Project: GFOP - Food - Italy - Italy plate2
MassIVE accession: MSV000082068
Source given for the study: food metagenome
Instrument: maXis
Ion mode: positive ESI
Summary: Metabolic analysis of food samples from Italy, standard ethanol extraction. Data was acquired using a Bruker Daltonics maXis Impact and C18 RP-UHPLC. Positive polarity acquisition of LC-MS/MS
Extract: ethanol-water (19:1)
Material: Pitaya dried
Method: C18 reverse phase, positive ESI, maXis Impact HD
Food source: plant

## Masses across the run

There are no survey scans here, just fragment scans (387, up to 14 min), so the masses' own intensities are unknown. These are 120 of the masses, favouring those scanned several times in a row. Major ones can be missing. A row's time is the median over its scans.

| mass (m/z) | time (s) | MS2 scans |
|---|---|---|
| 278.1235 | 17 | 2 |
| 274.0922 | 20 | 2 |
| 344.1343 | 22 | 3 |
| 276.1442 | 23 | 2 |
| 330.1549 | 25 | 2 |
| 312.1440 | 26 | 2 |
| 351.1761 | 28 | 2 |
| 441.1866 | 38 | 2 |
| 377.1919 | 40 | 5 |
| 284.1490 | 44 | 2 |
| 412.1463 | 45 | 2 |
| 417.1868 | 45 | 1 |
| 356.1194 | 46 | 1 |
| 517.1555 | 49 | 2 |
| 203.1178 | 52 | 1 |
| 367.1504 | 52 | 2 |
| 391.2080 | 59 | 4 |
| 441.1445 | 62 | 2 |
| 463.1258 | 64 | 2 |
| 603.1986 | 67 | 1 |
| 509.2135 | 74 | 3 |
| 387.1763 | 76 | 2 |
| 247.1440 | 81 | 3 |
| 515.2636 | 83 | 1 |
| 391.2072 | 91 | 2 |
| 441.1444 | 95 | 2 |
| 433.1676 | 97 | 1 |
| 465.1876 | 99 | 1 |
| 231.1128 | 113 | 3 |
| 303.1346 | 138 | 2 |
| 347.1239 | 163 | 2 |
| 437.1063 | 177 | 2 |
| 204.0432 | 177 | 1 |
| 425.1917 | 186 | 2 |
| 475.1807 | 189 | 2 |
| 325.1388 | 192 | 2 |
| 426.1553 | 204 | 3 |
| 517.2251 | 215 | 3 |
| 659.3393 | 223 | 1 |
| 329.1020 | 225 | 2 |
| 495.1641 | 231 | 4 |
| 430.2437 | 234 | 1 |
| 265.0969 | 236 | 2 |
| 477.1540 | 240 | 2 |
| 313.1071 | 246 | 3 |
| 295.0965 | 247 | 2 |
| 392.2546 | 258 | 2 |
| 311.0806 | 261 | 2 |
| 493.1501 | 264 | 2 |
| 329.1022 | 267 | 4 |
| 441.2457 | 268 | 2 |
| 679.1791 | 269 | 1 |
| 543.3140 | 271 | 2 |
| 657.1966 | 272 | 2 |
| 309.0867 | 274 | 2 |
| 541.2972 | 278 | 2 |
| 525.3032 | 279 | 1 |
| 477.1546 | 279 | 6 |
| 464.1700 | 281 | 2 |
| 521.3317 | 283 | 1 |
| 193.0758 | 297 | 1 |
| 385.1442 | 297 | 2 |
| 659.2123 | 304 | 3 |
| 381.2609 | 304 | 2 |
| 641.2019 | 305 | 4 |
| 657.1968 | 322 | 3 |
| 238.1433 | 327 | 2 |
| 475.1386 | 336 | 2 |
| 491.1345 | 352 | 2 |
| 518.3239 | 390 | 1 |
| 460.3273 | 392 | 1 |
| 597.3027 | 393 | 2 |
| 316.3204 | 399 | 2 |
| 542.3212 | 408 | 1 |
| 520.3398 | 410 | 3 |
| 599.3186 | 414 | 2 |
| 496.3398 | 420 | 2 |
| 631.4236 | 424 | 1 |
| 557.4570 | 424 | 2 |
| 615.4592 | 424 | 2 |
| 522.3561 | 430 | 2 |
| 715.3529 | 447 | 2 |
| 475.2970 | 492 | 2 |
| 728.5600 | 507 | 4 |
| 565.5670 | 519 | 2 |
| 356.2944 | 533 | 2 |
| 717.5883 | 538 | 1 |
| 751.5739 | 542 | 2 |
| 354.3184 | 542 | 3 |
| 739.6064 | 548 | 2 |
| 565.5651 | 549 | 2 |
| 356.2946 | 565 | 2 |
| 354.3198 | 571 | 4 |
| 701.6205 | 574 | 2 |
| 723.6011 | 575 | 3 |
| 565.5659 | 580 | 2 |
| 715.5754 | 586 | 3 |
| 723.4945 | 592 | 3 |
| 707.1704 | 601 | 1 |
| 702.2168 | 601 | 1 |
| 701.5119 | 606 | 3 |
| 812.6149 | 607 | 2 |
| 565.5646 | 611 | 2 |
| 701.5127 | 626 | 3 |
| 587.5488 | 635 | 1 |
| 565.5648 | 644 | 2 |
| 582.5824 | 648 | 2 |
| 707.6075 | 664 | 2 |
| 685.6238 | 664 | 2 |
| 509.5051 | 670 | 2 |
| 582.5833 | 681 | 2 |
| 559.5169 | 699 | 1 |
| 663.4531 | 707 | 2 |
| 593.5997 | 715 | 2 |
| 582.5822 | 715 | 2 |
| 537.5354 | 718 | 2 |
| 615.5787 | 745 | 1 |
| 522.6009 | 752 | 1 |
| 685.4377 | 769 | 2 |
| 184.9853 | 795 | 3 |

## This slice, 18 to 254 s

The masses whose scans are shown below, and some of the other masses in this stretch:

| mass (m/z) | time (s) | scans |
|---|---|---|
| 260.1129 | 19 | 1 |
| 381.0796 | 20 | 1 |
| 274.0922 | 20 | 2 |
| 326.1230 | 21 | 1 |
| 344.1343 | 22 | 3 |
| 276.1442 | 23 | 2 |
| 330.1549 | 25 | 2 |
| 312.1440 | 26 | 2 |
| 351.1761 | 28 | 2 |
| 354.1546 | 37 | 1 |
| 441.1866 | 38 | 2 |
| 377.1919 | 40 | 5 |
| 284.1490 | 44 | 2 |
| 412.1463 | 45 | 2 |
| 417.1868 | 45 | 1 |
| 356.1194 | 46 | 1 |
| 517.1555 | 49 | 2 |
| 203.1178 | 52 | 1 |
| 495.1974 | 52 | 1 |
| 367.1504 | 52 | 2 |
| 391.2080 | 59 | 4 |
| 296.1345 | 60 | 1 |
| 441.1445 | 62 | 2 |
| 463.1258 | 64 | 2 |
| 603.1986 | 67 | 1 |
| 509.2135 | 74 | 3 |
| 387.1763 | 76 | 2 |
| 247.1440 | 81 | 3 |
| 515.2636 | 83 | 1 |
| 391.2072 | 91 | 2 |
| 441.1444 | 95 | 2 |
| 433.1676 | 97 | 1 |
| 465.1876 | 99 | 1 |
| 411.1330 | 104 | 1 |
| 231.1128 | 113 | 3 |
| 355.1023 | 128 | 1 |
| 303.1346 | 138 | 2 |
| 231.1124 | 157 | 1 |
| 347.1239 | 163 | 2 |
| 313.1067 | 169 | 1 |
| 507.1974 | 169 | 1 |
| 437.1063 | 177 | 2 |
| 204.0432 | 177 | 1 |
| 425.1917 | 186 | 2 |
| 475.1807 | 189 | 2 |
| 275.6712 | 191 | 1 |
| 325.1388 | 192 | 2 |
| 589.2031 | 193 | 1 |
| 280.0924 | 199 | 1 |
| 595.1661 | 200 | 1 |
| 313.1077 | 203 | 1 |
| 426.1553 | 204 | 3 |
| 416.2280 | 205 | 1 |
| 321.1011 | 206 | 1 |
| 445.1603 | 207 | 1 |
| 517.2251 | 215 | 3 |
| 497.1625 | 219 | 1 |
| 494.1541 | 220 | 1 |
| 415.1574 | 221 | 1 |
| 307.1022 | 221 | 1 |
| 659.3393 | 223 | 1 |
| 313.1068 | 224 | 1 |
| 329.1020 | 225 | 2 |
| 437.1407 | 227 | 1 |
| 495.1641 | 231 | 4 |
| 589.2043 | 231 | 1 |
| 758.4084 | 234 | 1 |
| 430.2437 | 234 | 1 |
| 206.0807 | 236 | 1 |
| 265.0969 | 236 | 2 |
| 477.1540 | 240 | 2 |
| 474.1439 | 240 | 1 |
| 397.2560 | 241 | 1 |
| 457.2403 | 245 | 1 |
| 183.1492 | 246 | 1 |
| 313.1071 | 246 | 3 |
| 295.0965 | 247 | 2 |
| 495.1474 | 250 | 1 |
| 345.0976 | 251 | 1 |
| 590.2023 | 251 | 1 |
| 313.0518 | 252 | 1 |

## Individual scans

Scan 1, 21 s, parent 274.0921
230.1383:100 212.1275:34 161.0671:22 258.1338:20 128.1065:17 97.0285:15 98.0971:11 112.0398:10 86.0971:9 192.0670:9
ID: Neutral losses: C6H10O5 to 112.0398. Composition C11H16NO7+; not identified further. This scan alone may not settle the call. Much of the strong signal is not assigned to this ion.

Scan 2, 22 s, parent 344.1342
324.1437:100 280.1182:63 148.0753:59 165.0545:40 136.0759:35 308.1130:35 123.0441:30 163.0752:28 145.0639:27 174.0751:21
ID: Neutral losses: 2 H2O to 308.1130, CH2O2 + H2O to 280.1182. Fragments: 308.1130 C15H18NO6+, 280.1182 C14H18NO5+, 165.0545 C9H9O3+, 148.0753 C9H10NO+, 136.0759 C8H10NO+, 123.0441 C7H7O2+. Composition C15H22NO8+; not identified further.

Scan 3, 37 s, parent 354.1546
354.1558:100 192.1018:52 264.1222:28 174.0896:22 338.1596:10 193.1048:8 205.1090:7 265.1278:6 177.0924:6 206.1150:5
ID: Neutral losses: C6H10O5 to 192.1018. Assigned ions: 264.1222 C14H18NO4+, 192.1018 C11H14NO2+. Likely formula C17H23NO7 ([M+H]+, ion C17H24NO7+).

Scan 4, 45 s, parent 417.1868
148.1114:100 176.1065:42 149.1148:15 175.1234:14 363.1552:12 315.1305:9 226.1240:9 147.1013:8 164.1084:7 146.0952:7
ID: Neutral losses: 3 H2O to 363.1552. By mass alone: 147.1013 C7H15O3+.

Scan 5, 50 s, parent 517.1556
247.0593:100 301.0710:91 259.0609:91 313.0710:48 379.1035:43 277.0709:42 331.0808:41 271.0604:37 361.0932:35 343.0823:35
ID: Peaks explained: 379.1035 C18H19O9+, 277.0709 C14H13O6+, 271.0604 C15H11O5+, 259.0609 C14H11O5+, 247.0593 C13H11O5+. Likely formula C22H28O14 ([M+H]+, ion C22H29O14+).
Ranked candidates for C22H28O14 [M+H]+: CC(=CC(=O)O)c1c(O)c(C2OC(CO)C(O)C(O)C2O)c2c(c1O)C1OC(CO)C(O)C(O)C1O2 0.18; Cc1cc(=O)c2c(O)c(C3OC(CO)C(O)C(O)C3O)c(O)c(C3OC(CO)C(O)C(O)C3O)c2o1 (in silico) 0.12; something else 0.70

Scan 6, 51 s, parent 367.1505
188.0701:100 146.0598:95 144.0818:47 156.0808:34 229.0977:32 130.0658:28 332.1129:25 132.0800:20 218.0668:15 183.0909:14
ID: Peaks explained: 188.0701 C11H10NO2+, 146.0598 C9H8NO+. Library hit: 1-beta-D-Glucopyranosyl-L-tryptophan; C17H22N2O7; [M+H]+; NC(Cc1cn(C2OC(CO)C(O)C(O)C2O)c2ccccc12)C(=O)O. (Nucleosides, nucleotides, and analogues > Nucleoside and nucleotide analogues)

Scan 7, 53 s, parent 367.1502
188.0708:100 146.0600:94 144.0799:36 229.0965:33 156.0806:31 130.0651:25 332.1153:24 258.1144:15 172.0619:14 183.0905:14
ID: Assigned ions: 229.0965 C13H13N2O2+, 188.0708 C11H10NO2+, 146.0600 C9H8NO+, 144.0799 C10H10N+. [M+H]+ of C17H22N2O7, probably 1-beta-D-Glucopyranosyl-L-tryptophan, NC(Cc1cn(C2OC(CO)C(O)C(O)C2O)c2ccccc12)C(=O)O. Class: Nucleoside and nucleotide analogues.
Ranked candidates for C17H22N2O7 [M+H]+: 1-beta-D-Glucopyranosyl-L-tryptophan, NC(Cc1cn(C2OC(CO)C(O)C(O)C2O)c2ccccc12)C(=O)O 0.71; Tryptophan 2-C-mannoside, NC(Cc1c(C2OC(CO)C(O)C(O)C2O)[nH]c2ccccc12)C(=O)O 0.09; something else 0.20

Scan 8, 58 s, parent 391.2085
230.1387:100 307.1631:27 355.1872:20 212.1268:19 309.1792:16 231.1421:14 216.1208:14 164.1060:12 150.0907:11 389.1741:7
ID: Assigned product ions: 355.1872 C17H27N2O6+, 230.1387 C11H20NO4+, 164.1060 C10H14NO+, 150.0907 C9H12NO+. Likely formula C17H30N2O8 ([M+H]+, ion C17H31N2O8+). Class: Carboxylic acids and derivatives.
Ranked candidates for C17H30N2O8 [M+H]+: CC(C)CC(NCC(=O)C(O)C(O)C(O)CO)C(=O)N1CCCC1C(=O)O (in silico) 0.17; CCC(C)C(NCC(=O)C(O)C(O)C(O)CO)C(=O)N1CCCC1C(=O)O (in silico) 0.03; something else 0.80

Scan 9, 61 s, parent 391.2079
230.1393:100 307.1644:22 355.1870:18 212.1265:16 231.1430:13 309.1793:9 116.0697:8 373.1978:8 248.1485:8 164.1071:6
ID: Assigned ions: 355.1870 C17H27N2O6+, 307.1644 C16H23N2O4+, 230.1393 C11H20NO4+. Likely formula C17H30N2O8 ([M+H]+, ion C17H31N2O8+). Class: Carboxylic acids and derivatives.
Ranked candidates for C17H30N2O8 [M+H]+: CC(C)CC(NCC(=O)C(O)C(O)C(O)CO)C(=O)N1CCCC1C(=O)O (in silico) 0.17; CCC(C)C(NCC(=O)C(O)C(O)C(O)CO)C(=O)N1CCCC1C(=O)O (in silico) 0.03; something else 0.80

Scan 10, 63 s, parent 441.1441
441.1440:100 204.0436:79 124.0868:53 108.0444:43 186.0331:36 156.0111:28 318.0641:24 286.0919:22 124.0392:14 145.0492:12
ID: Assigned product ions: 124.0868 C6H10N3+, 108.0444 C6H6NO+. Tentatively Cc1cc(C)nc(NS(=O)(=O)c2ccc(NC3OC(CO)C(O)C(O)C3O)cc2)n1 (C18H24N4O7S, [M+H]+). Class: Benzene and substituted derivatives.
Ranked candidates for C18H24N4O7S [M+H]+: Cc1cc(C)nc(NS(=O)(=O)c2ccc(NC3OC(CO)C(O)C(O)C3O)cc2)n1 0.63; something else 0.37

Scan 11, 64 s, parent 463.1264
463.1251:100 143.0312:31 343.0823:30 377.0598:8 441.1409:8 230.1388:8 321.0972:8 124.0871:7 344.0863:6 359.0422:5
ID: Elutes with scan 10, and the two masses fit one molecule, C18H24N4O7S, as [M+H]+ there and [M+Na]+ here. Tentatively Cc1cc(C)nc(NS(=O)(=O)c2ccc(NC3OC(CO)C(O)C(O)C3O)cc2)n1 (C18H24N4O7S, [M+Na]+). Class: Benzene and substituted derivatives. Another ion of the same compound would help confirm this.

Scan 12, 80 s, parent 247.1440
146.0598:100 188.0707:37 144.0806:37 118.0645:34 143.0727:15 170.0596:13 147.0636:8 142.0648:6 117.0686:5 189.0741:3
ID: Assigned ions: 188.0707 C11H10NO2+, 146.0598 C9H8NO+. Composition C14H19N2O2+; not identified further. Class: Carboxylic acids and derivatives.

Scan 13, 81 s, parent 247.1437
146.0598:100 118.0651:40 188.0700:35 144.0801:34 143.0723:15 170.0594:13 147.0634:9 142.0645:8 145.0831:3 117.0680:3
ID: Fragment formulas: 146.0598 C9H8NO+, 118.0651 C8H8N+. Composition C14H19N2O2+; not identified further.

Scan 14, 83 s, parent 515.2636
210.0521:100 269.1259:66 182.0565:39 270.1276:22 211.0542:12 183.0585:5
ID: Assigned product ions: 269.1259 C14H18N2NaO2+, 210.0521 C11H9NNaO2+, 182.0565 C7H8N3O3+. Best ion formula, uncertain: C28H36N4NaO4+.

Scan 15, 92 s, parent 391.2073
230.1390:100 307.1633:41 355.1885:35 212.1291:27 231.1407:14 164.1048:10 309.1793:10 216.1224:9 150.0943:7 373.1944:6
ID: Peaks explained: 230.1390 C11H20NO4+, 216.1224 C10H18NO4+. Likely formula C17H30N2O8 ([M+H]+, ion C17H31N2O8+). Class: Carboxylic acids and derivatives.
Ranked candidates for C17H30N2O8 [M+H]+: CC(C)CC(NCC(=O)C(O)C(O)C(O)CO)C(=O)N1CCCC1C(=O)O (in silico) 0.17; CCC(C)C(NCC(=O)C(O)C(O)C(O)CO)C(=O)N1CCCC1C(=O)O (in silico) 0.03; something else 0.80

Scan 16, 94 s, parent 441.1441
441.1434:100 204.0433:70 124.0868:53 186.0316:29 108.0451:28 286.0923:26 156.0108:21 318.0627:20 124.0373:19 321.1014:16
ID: Peaks explained: 124.0868 C6H10N3+, 108.0451 C6H6NO+. [M+H]+ of C18H24N4O7S; a weak lead is Cc1cc(C)nc(NS(=O)(=O)c2ccc(NC3OC(CO)C(O)C(O)C3O)cc2)n1 or something close to it. Class: Benzene and substituted derivatives.
Ranked candidates for C18H24N4O7S [M+H]+: Cc1cc(C)nc(NS(=O)(=O)c2ccc(NC3OC(CO)C(O)C(O)C3O)cc2)n1 0.44; something else 0.56

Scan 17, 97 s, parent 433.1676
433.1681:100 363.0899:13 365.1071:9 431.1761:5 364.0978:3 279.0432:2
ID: Likely formula C17H30O11 ([M+Na]+, ion C17H30NaO11+).

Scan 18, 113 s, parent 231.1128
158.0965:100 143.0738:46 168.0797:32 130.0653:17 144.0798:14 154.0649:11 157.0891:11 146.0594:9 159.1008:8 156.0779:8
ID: Assigned product ions: 158.0965 C11H12N+, 154.0649 C11H8N+, 130.0653 C9H8N+. Level 2: Tetrahydroharman-3-carboxylic acid | C13H14N2O2 | [M+H]+ | CC1NC(C(=O)O)Cc2c1[nH]c1ccccc21. Belongs to Alkaloids and derivatives > Harmala alkaloids.

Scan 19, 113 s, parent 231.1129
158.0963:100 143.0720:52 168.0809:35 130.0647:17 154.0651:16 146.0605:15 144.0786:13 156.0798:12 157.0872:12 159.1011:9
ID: Fragment formulas: 168.0809 C12H10N+, 158.0963 C11H12N+. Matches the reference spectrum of Tetrahydroharman-3-carboxylic acid. Formula C13H14N2O2, ion [M+H]+, structure CC1NC(C(=O)O)Cc2c1[nH]c1ccccc21.

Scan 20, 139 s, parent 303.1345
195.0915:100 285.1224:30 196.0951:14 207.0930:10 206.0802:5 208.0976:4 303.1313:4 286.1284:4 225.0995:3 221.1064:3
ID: Tentatively Aspergillspin B, OCC(O)C(O)CC(O)c1nccc2c1[nH]c1ccccc12 (C16H18N2O4, [M+H]+). Class: Harmala alkaloids.
Ranked candidates for C16H18N2O4 [M+H]+: Aspergillspin B, OCC(O)C(O)CC(O)c1nccc2c1[nH]c1ccccc12 0.63; something else 0.37

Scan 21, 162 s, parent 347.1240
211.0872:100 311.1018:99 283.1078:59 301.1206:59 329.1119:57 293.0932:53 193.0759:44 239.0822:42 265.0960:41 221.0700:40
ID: Fragments: 329.1119 C17H17N2O5+, 311.1018 C17H15N2O4+, 283.1078 C16H15N2O3+, 211.0872 C13H11N2O+. Likely formula C17H18N2O6 ([M+H]+, ion C17H19N2O6+).
Ranked candidates for C17H18N2O6 [M+H]+: O=C(O)c1cc2c([nH]c3ccccc32)c(C(O)CC(O)C(O)CO)n1 (in silico) 0.14; something else 0.86

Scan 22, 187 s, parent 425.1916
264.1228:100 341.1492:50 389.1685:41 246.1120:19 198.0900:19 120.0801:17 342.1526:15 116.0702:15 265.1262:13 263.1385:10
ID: Peaks explained: 341.1492 C19H21N2O4+, 264.1228 C14H18NO4+, 246.1120 C14H16NO3+, 120.0801 C8H10N+. Likely formula C20H28N2O8 ([M+H]+, ion C20H29N2O8+). Class: Carboxylic acids and derivatives.
Ranked candidates for C20H28N2O8 [M+H]+: O=C(CNC(Cc1ccccc1)C(=O)N1CCCC1C(=O)O)C(O)C(O)C(O)CO (in silico) 0.19; O=C(O)C1CCCN1C(=O)C(Cc1ccccc1)NCC1(O)OC(CO)C(O)C1O (in silico) 0.04; something else 0.77

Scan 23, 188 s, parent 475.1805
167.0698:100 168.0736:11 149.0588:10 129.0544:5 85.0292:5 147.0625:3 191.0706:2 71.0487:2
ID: Composition C21H31O12+; not identified further. Class: Organooxygen compounds.

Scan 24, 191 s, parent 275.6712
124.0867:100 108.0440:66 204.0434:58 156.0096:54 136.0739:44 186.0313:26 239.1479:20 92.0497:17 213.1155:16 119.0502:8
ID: No confident match or formula.

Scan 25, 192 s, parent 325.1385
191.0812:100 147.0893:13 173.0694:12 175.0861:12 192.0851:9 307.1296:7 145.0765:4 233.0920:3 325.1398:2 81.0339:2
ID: Peaks explained: 191.0812 C10H11N2O2+, 175.0861 C10H11N2O+. [M+H]+ of C15H20N2O6, probably Quinoxalinedione + 2Methyl +, Cc1cc2[nH]c(=O)c(=O)n(CC(O)C(O)C(O)CO)c2cc1C. Class: Diazanaphthalenes.
Ranked candidates for C15H20N2O6 [M+H]+: Quinoxalinedione + 2Methyl +, Cc1cc2[nH]c(=O)c(=O)n(CC(O)C(O)C(O)CO)c2cc1C 0.79; Cc1cc2[nH]c(=O)c(=O)[nH]c2c(CC(O)C(O)C(O)CO)c1C 0.05; something else 0.16

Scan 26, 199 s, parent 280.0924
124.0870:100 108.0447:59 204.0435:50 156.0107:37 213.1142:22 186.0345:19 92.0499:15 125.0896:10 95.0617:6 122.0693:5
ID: By mass alone: 124.0870 C6H10N3+, 108.0447 C6H6NO+, 92.0499 C6H6N+.

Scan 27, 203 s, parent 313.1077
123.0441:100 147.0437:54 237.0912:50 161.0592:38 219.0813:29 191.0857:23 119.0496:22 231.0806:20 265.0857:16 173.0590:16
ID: Assigned product ions: 237.0912 C16H13O2+, 219.0813 C16H11O+, 191.0857 C15H11+, 161.0592 C10H9O2+, 147.0437 C9H7O2+, 123.0441 C7H7O2+. Best ion formula, uncertain: C18H17O5+.

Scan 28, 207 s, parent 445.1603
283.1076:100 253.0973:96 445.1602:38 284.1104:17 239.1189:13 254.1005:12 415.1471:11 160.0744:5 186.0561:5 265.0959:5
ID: Neutral losses: C6H10O5 to 283.1076. Fragments: 283.1076 C16H15N2O3+, 253.0973 C15H13N2O2+. Best ion formula, uncertain: C22H25N2O8+.

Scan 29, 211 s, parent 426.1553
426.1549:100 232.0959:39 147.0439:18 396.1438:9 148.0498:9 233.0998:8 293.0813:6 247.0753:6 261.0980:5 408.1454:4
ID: Neutral losses: H2O to 408.1454, CH2O to 396.1438.

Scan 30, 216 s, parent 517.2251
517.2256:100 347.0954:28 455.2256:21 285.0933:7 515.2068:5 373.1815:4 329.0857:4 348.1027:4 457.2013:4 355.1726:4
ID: Assigned ions: 455.2256 C21H36NaO9+, 355.1726 C16H28NaO7+, 347.0954 C12H20NaO10+. Likely formula C22H38O12 ([M+Na]+, ion C22H38NaO12+).

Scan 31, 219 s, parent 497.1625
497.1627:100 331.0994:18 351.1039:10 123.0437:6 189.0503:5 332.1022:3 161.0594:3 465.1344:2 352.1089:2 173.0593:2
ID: Neutral losses: C6H10O4 to 351.1039. Assigned ions: 351.1039 C15H20NaO8+, 331.0994 C12H20NaO9+, 123.0437 C7H7O2+. [M+Na]+ of C21H30O12; a weak lead is COc1cc(C(C)=O)ccc1OC1OC(COC2OC(C)C(O)C(O)C2O)C(O)C(O)C1O or something close to it.

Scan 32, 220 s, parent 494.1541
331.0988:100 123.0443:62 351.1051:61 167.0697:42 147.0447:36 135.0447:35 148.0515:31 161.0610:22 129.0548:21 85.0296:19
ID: By mass alone: 129.0548 C6H9O3+, 123.0443 C7H7O2+.

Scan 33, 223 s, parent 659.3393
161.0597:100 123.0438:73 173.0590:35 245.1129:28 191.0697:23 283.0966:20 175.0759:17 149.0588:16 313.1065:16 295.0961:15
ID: Likely CC(NC(=O)C(N)C(C)C)C(=O)N1CCCC1C(=O)NC(Cc1ccccc1)C(=O)N1CCCC1C(=O)NC(CCC(=O)O)C(=O)O or a close isomer (C32H46N6O9, [M+H]+). Class: Carboxylic acids and derivatives. This scan alone may not settle the call.

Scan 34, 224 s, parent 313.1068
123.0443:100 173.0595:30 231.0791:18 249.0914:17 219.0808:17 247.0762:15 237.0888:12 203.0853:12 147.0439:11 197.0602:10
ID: Peaks explained: 173.0595 C11H9O2+, 123.0443 C7H7O2+. Likely formula C18H16O5 ([M+H]+, ion C18H17O5+).
Ranked candidates: sesamin dicatechol, Oc1ccc(C2OCC3C(c4ccc(O)c(O)c4)OCC23)cc1O as [M+H-H2O]+ 0.18; O=CC=Cc1ccc2c(c1)C(CO)C(c1ccc(O)c(O)c1)O2 as [M+H]+ 0.09; something else 0.73

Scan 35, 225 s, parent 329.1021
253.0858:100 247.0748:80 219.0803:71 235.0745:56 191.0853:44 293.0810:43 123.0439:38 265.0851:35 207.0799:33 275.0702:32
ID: Peaks explained: 253.0858 C16H13O3+, 247.0748 C17H11O2+. Composition C18H17O6+; not identified further.

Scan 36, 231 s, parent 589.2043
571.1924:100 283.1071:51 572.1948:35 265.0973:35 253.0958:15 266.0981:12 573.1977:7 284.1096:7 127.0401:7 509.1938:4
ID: Neutral losses: H2O to 571.1924, C12H20O10 to 265.0973.

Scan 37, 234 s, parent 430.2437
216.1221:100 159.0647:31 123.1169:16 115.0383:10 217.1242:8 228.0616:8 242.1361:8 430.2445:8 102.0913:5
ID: Fragments: 216.1221 C10H18NO4+, 159.0647 C7H11O4+, 123.1169 C9H15+. [M+H]+ of C21H35NO8, probably COC(=O)CCC(=O)OCCN1C(C)(C)CC(OC(=O)CCC(=O)OC)CC1(C)C. Class: Carboxylic acids and derivatives.
Ranked candidates for C21H35NO8 [M+H]+: COC(=O)CCC(=O)OCCN1C(C)(C)CC(OC(=O)CCC(=O)OC)CC1(C)C 0.78; something else 0.22

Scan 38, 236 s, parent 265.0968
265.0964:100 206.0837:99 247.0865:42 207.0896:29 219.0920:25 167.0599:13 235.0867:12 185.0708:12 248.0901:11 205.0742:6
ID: Neutral losses: H2O to 247.0865, CH2O to 235.0867, CH2O2 to 219.0920. Assigned product ions: 247.0865 C16H11N2O+, 219.0920 C15H11N2+, 167.0599 C11H7N2+. [M+H]+ of C16H12N2O2, probably Perlolyrine, OCc1ccc(-c2nccc3c2[nH]c2ccccc23)o1.
Ranked candidates for C16H12N2O2 [M+H]+: Perlolyrine, OCc1ccc(-c2nccc3c2[nH]c2ccccc23)o1 0.74; something else 0.26

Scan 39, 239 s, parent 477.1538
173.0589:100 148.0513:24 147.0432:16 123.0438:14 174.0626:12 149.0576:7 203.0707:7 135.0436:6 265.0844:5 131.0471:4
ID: Assigned ions: 203.0707 C12H11O3+, 173.0589 C11H9O2+, 147.0432 C9H7O2+, 135.0436 C8H7O2+, 123.0438 C7H7O2+. Composition C27H25O8+; not identified further.

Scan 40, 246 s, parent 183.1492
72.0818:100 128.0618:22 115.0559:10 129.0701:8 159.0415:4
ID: Best ion formula, uncertain: C10H19N2O+.

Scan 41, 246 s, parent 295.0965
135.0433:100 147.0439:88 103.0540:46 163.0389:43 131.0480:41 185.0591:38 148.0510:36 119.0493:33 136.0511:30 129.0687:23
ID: Peaks explained: 147.0439 C9H7O2+, 135.0433 C8H7O2+, 103.0540 C8H7+. Likely formula C18H14O4 ([M+H]+, ion C18H15O4+).

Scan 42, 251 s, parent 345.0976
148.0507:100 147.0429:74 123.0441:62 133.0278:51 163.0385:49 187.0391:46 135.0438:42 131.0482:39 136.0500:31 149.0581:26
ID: Assigned ions: 133.0278 C8H5O2+, 123.0441 C7H7O2+. Likely formula C18H16O7 ([M+H]+, ion C18H17O7+).
Ranked candidates for C18H16O7 [M+H]+: O=C(O)C=Cc1ccc2c(c1)OC(CO)C(c1ccc(O)c(O)c1)O2 0.19; Isoamericanoic acid A, O=C(O)C=Cc1ccc2c(c1)OC(c1ccc(O)c(O)c1)C(CO)O2 0.11; something else 0.70

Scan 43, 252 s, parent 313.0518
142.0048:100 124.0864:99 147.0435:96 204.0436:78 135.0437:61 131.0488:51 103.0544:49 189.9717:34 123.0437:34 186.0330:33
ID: Assigned ions: 142.0048 C6H5ClNO+, 131.0488 C9H7O+, 124.0864 C6H10N3+. [M+H]+ of C12H13ClN4O2S; a weak lead is Cc1cc(C)nc(NS(=O)(=O)c2ccc(N)c(Cl)c2)n1 or something close to it. Class: Benzene and substituted derivatives.
Ranked candidates for C12H13ClN4O2S [M+H]+: Cc1cc(C)nc(NS(=O)(=O)c2ccc(N)c(Cl)c2)n1 0.42; Cc1cc(C)nc(NS(=O)(=O)c2ccc(N)cc2Cl)n1 0.16; Cc1cc(NS(=O)(=O)c2ccc(N)c(Cl)c2)nc(C)n1 (in silico) 0.06; something else 0.36

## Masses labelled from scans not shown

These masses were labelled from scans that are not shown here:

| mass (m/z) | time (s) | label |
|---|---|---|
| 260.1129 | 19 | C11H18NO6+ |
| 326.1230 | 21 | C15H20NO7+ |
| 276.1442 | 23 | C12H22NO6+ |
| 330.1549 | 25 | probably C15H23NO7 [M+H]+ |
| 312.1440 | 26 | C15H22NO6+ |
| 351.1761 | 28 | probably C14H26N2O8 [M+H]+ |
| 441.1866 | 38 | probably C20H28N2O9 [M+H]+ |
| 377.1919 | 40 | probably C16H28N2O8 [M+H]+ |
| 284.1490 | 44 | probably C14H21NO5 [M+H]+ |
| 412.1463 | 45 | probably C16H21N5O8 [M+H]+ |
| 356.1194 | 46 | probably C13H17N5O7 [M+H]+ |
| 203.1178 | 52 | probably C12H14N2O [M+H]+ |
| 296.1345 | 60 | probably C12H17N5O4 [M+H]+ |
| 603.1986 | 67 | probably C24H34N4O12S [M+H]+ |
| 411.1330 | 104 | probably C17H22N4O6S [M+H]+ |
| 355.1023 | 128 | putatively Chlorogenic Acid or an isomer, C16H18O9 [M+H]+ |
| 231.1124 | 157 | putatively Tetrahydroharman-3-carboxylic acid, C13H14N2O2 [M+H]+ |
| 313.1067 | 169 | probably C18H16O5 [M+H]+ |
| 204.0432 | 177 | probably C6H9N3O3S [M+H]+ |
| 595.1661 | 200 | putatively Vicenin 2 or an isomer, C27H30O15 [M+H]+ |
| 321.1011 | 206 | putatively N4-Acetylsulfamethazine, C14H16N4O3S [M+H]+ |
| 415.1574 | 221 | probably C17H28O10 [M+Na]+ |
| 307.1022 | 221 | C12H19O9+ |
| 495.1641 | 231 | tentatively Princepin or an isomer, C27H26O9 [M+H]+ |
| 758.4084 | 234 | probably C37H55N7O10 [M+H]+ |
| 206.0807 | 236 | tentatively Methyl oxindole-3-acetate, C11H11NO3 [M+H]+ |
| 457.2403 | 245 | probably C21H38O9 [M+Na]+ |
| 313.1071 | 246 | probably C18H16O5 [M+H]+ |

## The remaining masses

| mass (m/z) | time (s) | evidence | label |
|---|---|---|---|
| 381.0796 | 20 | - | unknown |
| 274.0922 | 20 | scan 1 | probably C11H16NO7+ (the spectrum may be mixed) |
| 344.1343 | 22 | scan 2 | C15H22NO8+ |
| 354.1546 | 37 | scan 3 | probably C17H23NO7 [M+H]+ |
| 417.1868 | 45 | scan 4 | unknown |
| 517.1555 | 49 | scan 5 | probably C22H28O14 [M+H]+ |
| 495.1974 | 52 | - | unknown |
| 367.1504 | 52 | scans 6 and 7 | putatively 1-beta-D-Glucopyranosyl-L-tryptophan, C17H22N2O7 [M+H]+ |
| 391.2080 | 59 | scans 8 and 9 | probably C17H30N2O8 [M+H]+ |
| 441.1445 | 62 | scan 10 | tentatively Cc1cc(C)nc(NS(=O)(=O)c2ccc(NC3OC(CO)C(O)C(O)C3O)cc2)n1, C18H24N4O7S [M+H]+ |
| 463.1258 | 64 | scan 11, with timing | probably [M+Na]+ of the molecule that gives 441.1445 (C18H24N4O7S) |
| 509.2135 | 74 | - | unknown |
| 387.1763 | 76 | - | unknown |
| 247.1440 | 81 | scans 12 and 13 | C14H19N2O2+ |
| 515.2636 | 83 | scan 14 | tentatively C28H36N4NaO4+ |
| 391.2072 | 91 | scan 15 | probably C17H30N2O8 [M+H]+ |
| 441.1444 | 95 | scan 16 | tentatively Cc1cc(C)nc(NS(=O)(=O)c2ccc(NC3OC(CO)C(O)C(O)C3O)cc2)n1 or an isomer, C18H24N4O7S [M+H]+ |
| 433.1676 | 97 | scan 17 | probably C17H30O11 [M+Na]+ |
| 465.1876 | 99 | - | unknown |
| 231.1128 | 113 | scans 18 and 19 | putatively Tetrahydroharman-3-carboxylic acid, C13H14N2O2 [M+H]+ |
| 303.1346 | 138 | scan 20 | tentatively Aspergillspin B, C16H18N2O4 [M+H]+ |
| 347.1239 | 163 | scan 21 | probably C17H18N2O6 [M+H]+ |
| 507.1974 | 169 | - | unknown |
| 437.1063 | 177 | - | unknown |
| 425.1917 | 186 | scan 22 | probably C20H28N2O8 [M+H]+ |
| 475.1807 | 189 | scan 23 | C21H31O12+ |
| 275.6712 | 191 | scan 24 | unknown |
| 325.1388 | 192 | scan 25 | likely Quinoxalinedione + 2Methyl +, C15H20N2O6 [M+H]+ |
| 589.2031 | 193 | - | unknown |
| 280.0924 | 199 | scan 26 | unknown |
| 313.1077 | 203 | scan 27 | tentatively C18H17O5+ |
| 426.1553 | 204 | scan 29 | unknown |
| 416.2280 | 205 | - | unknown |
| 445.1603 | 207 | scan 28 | tentatively C22H25N2O8+ |
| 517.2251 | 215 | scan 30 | probably C22H38O12 [M+Na]+ |
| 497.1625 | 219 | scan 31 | tentatively COc1cc(C(C)=O)ccc1OC1OC(COC2OC(C)C(O)C(O)C2O)C(O)C(O)C1O or an isomer, C21H30O12 [M+Na]+ |
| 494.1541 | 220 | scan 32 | unknown |
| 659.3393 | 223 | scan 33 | likely CC(NC(=O)C(N)C(C)C)C(=O)N1CCCC1C(=O)NC(Cc1ccccc1)C(=O)N1CCCC1C(=O)NC(CCC(=O)O)C(=O)O or an isomer, C32H46N6O9 [M+H]+ |
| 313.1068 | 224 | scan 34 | probably C18H16O5 [M+H]+ |
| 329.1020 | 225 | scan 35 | C18H17O6+ |
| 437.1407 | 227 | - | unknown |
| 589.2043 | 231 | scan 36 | unknown |
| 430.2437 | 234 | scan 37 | likely COC(=O)CCC(=O)OCCN1C(C)(C)CC(OC(=O)CCC(=O)OC)CC1(C)C, C21H35NO8 [M+H]+, usually a lab contaminant |
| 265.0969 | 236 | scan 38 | likely Perlolyrine, C16H12N2O2 [M+H]+ |
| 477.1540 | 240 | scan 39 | C27H25O8+ |
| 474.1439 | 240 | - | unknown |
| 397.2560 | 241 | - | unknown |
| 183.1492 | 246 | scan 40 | tentatively C10H19N2O+ |
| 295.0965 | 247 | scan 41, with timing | probably [M+H-H2O]+ of the molecule that gives 313.1071 (C18H16O5) |
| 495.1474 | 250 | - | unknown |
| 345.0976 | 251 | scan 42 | probably C18H16O7 [M+H]+ |
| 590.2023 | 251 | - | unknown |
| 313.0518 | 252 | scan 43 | tentatively Cc1cc(C)nc(NS(=O)(=O)c2ccc(N)c(Cl)c2)n1 or an isomer, C12H13ClN4O2S [M+H]+, often an added standard |

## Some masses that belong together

- At 62 s, 2 masses probably come from one molecule, tentatively Cc1cc(C)nc(NS(=O)(=O)c2ccc(NC3OC(CO)C(O)C(O)C3O)cc2)n1 (C18H24N4O7S): 441.1445 [M+H]+ and 463.1258 [M+Na]+.
- At 246 s, 2 masses probably come from one molecule, C18H16O5: 313.1071 [M+H]+ and 295.0965 [M+H-H2O]+.